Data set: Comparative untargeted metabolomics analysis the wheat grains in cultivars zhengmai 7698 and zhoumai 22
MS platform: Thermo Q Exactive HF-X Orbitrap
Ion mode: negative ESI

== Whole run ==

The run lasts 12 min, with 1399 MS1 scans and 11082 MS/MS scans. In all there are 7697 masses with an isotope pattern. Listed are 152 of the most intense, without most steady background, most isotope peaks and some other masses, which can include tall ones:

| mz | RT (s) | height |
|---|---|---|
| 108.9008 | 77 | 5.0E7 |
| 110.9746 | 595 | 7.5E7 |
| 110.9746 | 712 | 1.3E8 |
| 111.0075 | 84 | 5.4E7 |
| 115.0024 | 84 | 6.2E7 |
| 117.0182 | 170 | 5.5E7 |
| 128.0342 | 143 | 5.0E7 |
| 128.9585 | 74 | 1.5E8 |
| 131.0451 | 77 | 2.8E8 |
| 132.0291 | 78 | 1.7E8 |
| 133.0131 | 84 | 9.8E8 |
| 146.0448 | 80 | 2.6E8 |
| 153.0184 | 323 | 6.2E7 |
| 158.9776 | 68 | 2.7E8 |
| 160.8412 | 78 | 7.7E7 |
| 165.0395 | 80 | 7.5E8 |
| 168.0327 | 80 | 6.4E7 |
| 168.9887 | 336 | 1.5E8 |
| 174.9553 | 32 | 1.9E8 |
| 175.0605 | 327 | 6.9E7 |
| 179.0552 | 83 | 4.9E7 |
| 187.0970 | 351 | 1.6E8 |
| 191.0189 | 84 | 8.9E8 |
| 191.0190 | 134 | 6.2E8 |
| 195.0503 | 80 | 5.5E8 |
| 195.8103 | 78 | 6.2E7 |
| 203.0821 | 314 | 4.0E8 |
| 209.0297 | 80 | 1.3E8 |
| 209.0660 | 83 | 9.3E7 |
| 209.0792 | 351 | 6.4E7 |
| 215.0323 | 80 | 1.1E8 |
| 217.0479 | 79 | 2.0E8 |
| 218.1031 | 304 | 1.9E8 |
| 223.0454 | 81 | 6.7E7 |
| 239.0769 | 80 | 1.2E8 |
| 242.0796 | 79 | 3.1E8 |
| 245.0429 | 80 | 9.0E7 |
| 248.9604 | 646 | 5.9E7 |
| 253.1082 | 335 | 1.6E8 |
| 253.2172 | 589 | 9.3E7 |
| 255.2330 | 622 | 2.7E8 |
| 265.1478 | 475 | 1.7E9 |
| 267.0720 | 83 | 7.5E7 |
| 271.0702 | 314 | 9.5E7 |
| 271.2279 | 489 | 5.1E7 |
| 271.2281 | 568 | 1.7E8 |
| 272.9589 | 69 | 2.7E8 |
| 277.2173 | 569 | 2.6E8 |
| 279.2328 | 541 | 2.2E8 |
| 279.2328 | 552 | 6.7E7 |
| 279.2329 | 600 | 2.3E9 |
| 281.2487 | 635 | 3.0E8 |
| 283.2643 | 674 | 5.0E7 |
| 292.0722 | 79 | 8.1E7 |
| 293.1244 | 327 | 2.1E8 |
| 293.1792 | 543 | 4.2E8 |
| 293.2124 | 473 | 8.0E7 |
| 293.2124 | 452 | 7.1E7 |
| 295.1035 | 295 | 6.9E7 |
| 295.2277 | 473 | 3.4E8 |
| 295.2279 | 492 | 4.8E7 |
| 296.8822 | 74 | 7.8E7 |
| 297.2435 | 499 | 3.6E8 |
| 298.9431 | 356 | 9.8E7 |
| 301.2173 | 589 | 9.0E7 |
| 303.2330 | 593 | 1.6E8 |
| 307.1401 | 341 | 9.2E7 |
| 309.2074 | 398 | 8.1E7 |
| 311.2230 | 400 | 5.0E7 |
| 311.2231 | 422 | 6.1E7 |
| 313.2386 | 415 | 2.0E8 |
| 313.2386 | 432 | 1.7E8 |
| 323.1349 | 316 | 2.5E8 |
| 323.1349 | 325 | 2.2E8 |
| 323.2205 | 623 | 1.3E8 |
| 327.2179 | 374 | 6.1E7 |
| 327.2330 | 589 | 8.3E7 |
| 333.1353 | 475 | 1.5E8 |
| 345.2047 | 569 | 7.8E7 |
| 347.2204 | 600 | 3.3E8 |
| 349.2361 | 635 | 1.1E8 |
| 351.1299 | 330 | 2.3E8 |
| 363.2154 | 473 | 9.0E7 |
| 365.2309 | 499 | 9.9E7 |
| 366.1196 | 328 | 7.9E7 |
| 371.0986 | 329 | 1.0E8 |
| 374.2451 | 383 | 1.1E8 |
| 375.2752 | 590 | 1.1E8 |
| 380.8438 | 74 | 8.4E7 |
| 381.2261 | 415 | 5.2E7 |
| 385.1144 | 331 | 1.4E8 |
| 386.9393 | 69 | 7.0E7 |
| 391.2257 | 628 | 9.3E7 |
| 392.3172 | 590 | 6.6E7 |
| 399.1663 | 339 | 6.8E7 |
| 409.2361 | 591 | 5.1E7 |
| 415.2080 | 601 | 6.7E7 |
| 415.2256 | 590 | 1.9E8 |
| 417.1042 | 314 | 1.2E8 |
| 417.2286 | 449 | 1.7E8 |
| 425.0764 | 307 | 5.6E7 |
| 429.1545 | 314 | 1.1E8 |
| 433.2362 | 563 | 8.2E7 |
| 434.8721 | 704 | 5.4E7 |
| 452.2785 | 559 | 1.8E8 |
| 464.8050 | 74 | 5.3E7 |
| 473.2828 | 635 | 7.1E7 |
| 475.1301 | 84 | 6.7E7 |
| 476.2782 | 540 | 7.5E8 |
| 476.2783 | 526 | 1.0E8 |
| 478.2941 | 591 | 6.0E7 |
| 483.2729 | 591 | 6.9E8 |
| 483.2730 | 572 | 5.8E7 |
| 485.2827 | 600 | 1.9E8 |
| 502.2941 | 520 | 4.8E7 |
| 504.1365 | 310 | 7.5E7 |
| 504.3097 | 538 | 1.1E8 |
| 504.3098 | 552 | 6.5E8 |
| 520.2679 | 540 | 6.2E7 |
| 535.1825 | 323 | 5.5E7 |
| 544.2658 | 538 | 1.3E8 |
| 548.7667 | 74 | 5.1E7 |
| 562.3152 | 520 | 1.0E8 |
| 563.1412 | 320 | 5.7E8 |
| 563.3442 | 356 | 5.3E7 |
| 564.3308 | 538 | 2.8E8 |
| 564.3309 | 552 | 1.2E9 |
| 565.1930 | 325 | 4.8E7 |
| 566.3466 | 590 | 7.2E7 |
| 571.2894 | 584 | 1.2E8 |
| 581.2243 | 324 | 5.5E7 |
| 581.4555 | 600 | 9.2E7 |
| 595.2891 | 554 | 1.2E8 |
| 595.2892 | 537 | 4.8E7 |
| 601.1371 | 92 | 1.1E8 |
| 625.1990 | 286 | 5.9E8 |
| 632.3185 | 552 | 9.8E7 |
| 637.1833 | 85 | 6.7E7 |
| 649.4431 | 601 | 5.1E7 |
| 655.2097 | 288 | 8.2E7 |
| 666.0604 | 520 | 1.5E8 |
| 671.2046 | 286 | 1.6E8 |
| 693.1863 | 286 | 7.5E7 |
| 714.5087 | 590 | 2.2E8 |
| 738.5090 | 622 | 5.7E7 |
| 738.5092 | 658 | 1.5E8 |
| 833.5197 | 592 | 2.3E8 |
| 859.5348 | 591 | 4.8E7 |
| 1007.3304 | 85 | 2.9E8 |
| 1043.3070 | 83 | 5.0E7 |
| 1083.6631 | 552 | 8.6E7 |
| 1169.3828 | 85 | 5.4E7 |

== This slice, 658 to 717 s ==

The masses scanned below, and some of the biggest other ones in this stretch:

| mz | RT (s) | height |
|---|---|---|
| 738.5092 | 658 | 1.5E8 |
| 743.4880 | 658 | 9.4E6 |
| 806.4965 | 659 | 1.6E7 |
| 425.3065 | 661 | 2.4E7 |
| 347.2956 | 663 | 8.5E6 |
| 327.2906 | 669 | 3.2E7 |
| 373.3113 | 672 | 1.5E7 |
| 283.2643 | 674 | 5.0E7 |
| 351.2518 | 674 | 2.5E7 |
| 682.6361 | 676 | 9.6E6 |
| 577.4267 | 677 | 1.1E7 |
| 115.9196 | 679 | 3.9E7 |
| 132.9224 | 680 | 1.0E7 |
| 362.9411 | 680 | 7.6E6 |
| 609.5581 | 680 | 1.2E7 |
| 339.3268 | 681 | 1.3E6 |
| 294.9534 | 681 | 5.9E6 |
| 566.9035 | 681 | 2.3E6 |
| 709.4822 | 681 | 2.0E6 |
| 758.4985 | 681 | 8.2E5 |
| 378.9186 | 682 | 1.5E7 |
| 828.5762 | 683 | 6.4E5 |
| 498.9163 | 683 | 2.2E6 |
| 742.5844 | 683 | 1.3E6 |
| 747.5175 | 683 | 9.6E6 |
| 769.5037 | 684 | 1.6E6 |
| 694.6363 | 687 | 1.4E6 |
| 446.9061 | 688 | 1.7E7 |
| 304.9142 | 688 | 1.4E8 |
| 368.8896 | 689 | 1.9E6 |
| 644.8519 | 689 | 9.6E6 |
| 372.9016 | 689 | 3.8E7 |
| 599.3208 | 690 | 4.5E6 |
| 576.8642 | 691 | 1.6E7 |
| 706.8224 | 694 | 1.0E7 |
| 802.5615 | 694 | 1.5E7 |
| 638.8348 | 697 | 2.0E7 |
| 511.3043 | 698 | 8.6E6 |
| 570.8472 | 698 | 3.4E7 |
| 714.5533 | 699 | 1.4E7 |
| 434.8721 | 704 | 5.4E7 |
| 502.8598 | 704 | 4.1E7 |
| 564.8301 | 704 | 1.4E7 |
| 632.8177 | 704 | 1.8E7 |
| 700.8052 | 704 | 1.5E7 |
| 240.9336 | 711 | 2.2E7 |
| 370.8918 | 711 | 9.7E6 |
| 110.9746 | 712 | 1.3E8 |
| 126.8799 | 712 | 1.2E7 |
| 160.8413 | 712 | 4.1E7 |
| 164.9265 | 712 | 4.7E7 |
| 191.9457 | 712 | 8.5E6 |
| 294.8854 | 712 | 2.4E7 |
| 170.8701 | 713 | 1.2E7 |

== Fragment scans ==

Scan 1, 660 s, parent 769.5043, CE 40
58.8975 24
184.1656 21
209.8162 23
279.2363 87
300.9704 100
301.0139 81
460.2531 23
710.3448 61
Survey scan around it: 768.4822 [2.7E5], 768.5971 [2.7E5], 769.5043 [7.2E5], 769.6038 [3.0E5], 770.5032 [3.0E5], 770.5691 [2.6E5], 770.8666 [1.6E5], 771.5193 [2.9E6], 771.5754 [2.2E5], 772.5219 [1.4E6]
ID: Best ion formula, uncertain: C42H74O10P-. This scan alone may not settle the call. Some main peaks are unassigned, so the spectrum may be mixed.

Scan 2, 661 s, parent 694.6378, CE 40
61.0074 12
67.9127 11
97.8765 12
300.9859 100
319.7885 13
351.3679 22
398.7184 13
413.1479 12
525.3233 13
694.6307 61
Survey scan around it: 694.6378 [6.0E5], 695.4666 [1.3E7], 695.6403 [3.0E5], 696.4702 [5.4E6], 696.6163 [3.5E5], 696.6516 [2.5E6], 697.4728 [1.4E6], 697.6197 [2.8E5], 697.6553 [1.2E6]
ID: Likely inorganic or metal-containing ion.

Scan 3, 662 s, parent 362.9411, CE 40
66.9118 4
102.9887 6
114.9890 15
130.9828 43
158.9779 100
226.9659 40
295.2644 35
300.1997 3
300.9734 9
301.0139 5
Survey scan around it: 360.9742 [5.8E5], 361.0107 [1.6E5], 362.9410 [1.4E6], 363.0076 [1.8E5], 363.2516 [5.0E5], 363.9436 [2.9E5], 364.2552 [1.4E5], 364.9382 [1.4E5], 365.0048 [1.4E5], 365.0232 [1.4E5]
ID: Likely inorganic or metal-containing ion.

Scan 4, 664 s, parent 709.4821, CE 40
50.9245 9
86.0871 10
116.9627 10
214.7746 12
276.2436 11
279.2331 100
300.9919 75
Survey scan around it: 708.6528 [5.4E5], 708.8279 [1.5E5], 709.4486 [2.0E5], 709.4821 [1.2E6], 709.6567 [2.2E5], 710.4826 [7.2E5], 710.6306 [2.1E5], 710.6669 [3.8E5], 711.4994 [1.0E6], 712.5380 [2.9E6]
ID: Best ion formula, uncertain: C40H70O8P-. This scan alone may not settle the call.

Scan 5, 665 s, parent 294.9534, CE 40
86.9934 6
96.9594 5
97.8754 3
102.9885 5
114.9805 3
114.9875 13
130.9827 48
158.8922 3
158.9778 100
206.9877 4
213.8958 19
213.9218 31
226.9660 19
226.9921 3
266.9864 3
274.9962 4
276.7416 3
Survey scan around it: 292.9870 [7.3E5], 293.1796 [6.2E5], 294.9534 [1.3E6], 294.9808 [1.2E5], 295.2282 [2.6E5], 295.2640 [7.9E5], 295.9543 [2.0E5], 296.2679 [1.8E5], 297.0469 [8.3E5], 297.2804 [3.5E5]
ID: Likely inorganic or metal-containing ion.

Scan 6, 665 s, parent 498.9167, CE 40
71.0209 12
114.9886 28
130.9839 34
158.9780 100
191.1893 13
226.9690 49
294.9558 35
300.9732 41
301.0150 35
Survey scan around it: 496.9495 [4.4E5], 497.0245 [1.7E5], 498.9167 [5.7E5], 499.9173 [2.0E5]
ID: Likely inorganic or metal-containing ion.

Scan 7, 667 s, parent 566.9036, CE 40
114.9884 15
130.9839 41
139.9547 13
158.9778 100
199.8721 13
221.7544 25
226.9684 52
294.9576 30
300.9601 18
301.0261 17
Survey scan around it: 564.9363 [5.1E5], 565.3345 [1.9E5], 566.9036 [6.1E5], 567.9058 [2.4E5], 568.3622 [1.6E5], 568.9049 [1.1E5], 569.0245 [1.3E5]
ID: Likely inorganic or metal-containing ion.

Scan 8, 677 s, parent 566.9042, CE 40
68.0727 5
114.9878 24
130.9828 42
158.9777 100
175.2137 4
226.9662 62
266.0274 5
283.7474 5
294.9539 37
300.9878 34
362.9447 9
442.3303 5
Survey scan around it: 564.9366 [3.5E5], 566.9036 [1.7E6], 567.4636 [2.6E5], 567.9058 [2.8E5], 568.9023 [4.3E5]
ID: Likely inorganic or metal-containing ion.

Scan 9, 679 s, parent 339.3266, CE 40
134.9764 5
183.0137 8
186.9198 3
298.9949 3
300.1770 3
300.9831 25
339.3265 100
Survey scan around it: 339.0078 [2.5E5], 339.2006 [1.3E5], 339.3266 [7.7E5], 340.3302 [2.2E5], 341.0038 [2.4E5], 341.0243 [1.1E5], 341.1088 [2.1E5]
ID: Best ion formula, uncertain: C22H43O2-.

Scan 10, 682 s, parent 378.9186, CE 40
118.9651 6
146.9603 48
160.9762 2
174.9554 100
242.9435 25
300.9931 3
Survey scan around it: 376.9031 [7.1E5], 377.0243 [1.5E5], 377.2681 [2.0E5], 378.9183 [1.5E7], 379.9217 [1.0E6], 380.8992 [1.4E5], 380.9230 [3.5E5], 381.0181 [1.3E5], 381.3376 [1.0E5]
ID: Likely inorganic or metal-containing ion.

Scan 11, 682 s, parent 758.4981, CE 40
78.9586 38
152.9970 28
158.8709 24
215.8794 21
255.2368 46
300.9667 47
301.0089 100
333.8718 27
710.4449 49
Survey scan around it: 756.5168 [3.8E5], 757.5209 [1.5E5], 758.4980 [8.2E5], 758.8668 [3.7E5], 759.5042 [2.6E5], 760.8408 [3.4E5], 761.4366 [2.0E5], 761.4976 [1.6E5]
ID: Best ion formula, uncertain: C40H73NO10P-.

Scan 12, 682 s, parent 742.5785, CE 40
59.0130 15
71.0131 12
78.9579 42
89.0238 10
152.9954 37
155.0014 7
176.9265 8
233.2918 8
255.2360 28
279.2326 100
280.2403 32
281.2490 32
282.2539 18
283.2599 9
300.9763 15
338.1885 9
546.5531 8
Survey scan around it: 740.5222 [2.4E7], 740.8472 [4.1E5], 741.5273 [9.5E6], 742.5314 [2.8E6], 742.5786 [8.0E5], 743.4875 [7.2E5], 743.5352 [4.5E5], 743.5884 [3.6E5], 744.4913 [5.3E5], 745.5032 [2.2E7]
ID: Not annotated. The spectrum may be mixed.

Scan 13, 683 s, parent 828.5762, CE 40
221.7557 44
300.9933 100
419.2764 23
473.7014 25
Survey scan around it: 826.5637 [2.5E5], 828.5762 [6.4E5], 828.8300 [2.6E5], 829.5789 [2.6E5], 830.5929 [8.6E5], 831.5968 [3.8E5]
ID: Best ion formula, uncertain: C45H83NO10P-.

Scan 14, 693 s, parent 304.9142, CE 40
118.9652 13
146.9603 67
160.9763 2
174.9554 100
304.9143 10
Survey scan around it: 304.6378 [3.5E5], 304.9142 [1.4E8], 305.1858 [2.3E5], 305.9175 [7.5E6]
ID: Likely inorganic or metal-containing ion.

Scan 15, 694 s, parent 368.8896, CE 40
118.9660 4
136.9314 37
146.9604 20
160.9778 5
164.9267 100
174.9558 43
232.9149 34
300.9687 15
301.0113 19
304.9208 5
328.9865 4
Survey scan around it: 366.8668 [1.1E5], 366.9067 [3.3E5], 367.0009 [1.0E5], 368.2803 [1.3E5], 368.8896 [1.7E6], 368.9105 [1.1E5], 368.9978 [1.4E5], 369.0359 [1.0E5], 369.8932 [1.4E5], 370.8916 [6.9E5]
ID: Likely inorganic or metal-containing ion.

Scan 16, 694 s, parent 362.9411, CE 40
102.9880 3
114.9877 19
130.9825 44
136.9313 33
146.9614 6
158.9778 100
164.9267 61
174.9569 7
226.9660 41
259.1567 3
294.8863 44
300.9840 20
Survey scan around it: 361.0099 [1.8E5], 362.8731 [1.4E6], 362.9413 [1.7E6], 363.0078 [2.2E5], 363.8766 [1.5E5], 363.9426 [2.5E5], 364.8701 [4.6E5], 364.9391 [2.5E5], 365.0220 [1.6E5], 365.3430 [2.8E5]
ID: Likely inorganic or metal-containing ion.

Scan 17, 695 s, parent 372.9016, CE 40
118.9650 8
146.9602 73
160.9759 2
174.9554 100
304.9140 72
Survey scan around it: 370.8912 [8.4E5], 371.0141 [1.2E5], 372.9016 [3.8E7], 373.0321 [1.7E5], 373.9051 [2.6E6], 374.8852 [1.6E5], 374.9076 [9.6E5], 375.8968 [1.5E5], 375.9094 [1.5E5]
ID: Likely inorganic or metal-containing ion.

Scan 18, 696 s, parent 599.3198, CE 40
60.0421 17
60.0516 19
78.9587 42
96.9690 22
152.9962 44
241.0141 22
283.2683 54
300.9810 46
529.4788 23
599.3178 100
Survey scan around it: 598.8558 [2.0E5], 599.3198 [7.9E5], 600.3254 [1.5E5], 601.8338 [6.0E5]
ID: Composition C27H52O12P-; not identified further. This scan alone may not settle the call.

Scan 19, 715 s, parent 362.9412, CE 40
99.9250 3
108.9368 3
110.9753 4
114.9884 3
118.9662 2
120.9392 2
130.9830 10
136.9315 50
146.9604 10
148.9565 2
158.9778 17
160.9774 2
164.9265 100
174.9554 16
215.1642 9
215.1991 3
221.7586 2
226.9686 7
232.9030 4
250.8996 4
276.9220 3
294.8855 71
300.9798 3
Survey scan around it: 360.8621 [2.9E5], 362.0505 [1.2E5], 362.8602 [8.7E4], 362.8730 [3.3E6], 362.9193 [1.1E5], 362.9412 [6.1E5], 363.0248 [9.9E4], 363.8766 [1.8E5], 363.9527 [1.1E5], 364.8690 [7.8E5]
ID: Likely inorganic or metal-containing ion. The spectrum may be mixed.

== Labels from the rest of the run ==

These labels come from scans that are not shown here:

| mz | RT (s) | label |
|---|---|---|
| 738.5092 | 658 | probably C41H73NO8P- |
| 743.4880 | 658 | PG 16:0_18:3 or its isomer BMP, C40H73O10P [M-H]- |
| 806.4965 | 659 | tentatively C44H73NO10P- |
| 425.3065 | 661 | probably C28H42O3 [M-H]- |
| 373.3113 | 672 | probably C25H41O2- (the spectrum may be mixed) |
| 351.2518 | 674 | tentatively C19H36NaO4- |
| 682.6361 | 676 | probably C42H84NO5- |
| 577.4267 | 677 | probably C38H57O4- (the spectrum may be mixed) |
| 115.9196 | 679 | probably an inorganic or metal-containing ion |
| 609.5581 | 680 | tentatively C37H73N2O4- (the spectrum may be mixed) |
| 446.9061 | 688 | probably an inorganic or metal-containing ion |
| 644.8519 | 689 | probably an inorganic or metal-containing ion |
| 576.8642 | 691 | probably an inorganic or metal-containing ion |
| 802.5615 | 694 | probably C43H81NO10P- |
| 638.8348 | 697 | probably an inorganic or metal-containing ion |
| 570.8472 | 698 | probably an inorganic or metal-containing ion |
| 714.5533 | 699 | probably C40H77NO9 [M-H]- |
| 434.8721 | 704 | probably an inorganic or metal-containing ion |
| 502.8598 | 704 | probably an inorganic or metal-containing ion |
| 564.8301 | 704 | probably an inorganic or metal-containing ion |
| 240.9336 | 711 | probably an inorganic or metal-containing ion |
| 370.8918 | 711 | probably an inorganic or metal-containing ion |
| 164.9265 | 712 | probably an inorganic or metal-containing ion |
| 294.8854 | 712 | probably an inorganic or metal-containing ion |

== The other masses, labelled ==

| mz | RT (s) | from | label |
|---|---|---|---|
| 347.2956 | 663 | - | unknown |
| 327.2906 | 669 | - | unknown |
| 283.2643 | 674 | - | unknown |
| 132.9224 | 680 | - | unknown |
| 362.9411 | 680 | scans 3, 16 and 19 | probably an inorganic or metal-containing ion |
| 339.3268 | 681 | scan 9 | tentatively C22H43O2- |
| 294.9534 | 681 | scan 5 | probably an inorganic or metal-containing ion |
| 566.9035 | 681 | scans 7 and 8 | probably an inorganic or metal-containing ion |
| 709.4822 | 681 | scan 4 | tentatively C40H70O8P- |
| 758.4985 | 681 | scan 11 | tentatively C40H73NO10P- |
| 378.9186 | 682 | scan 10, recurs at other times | probably an inorganic or metal-containing ion (perhaps background, or a peak's tail) |
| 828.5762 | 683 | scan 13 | tentatively C45H83NO10P- |
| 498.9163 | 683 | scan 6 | probably an inorganic or metal-containing ion |
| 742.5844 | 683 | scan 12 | unknown |
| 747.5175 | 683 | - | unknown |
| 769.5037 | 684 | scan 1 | tentatively C42H74O10P- (the spectrum may be mixed) |
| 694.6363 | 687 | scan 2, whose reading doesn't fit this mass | unknown |
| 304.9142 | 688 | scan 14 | probably an inorganic or metal-containing ion |
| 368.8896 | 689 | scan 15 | probably an inorganic or metal-containing ion |
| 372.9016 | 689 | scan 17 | probably an inorganic or metal-containing ion |
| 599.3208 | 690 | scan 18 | probably C27H52O12P- |
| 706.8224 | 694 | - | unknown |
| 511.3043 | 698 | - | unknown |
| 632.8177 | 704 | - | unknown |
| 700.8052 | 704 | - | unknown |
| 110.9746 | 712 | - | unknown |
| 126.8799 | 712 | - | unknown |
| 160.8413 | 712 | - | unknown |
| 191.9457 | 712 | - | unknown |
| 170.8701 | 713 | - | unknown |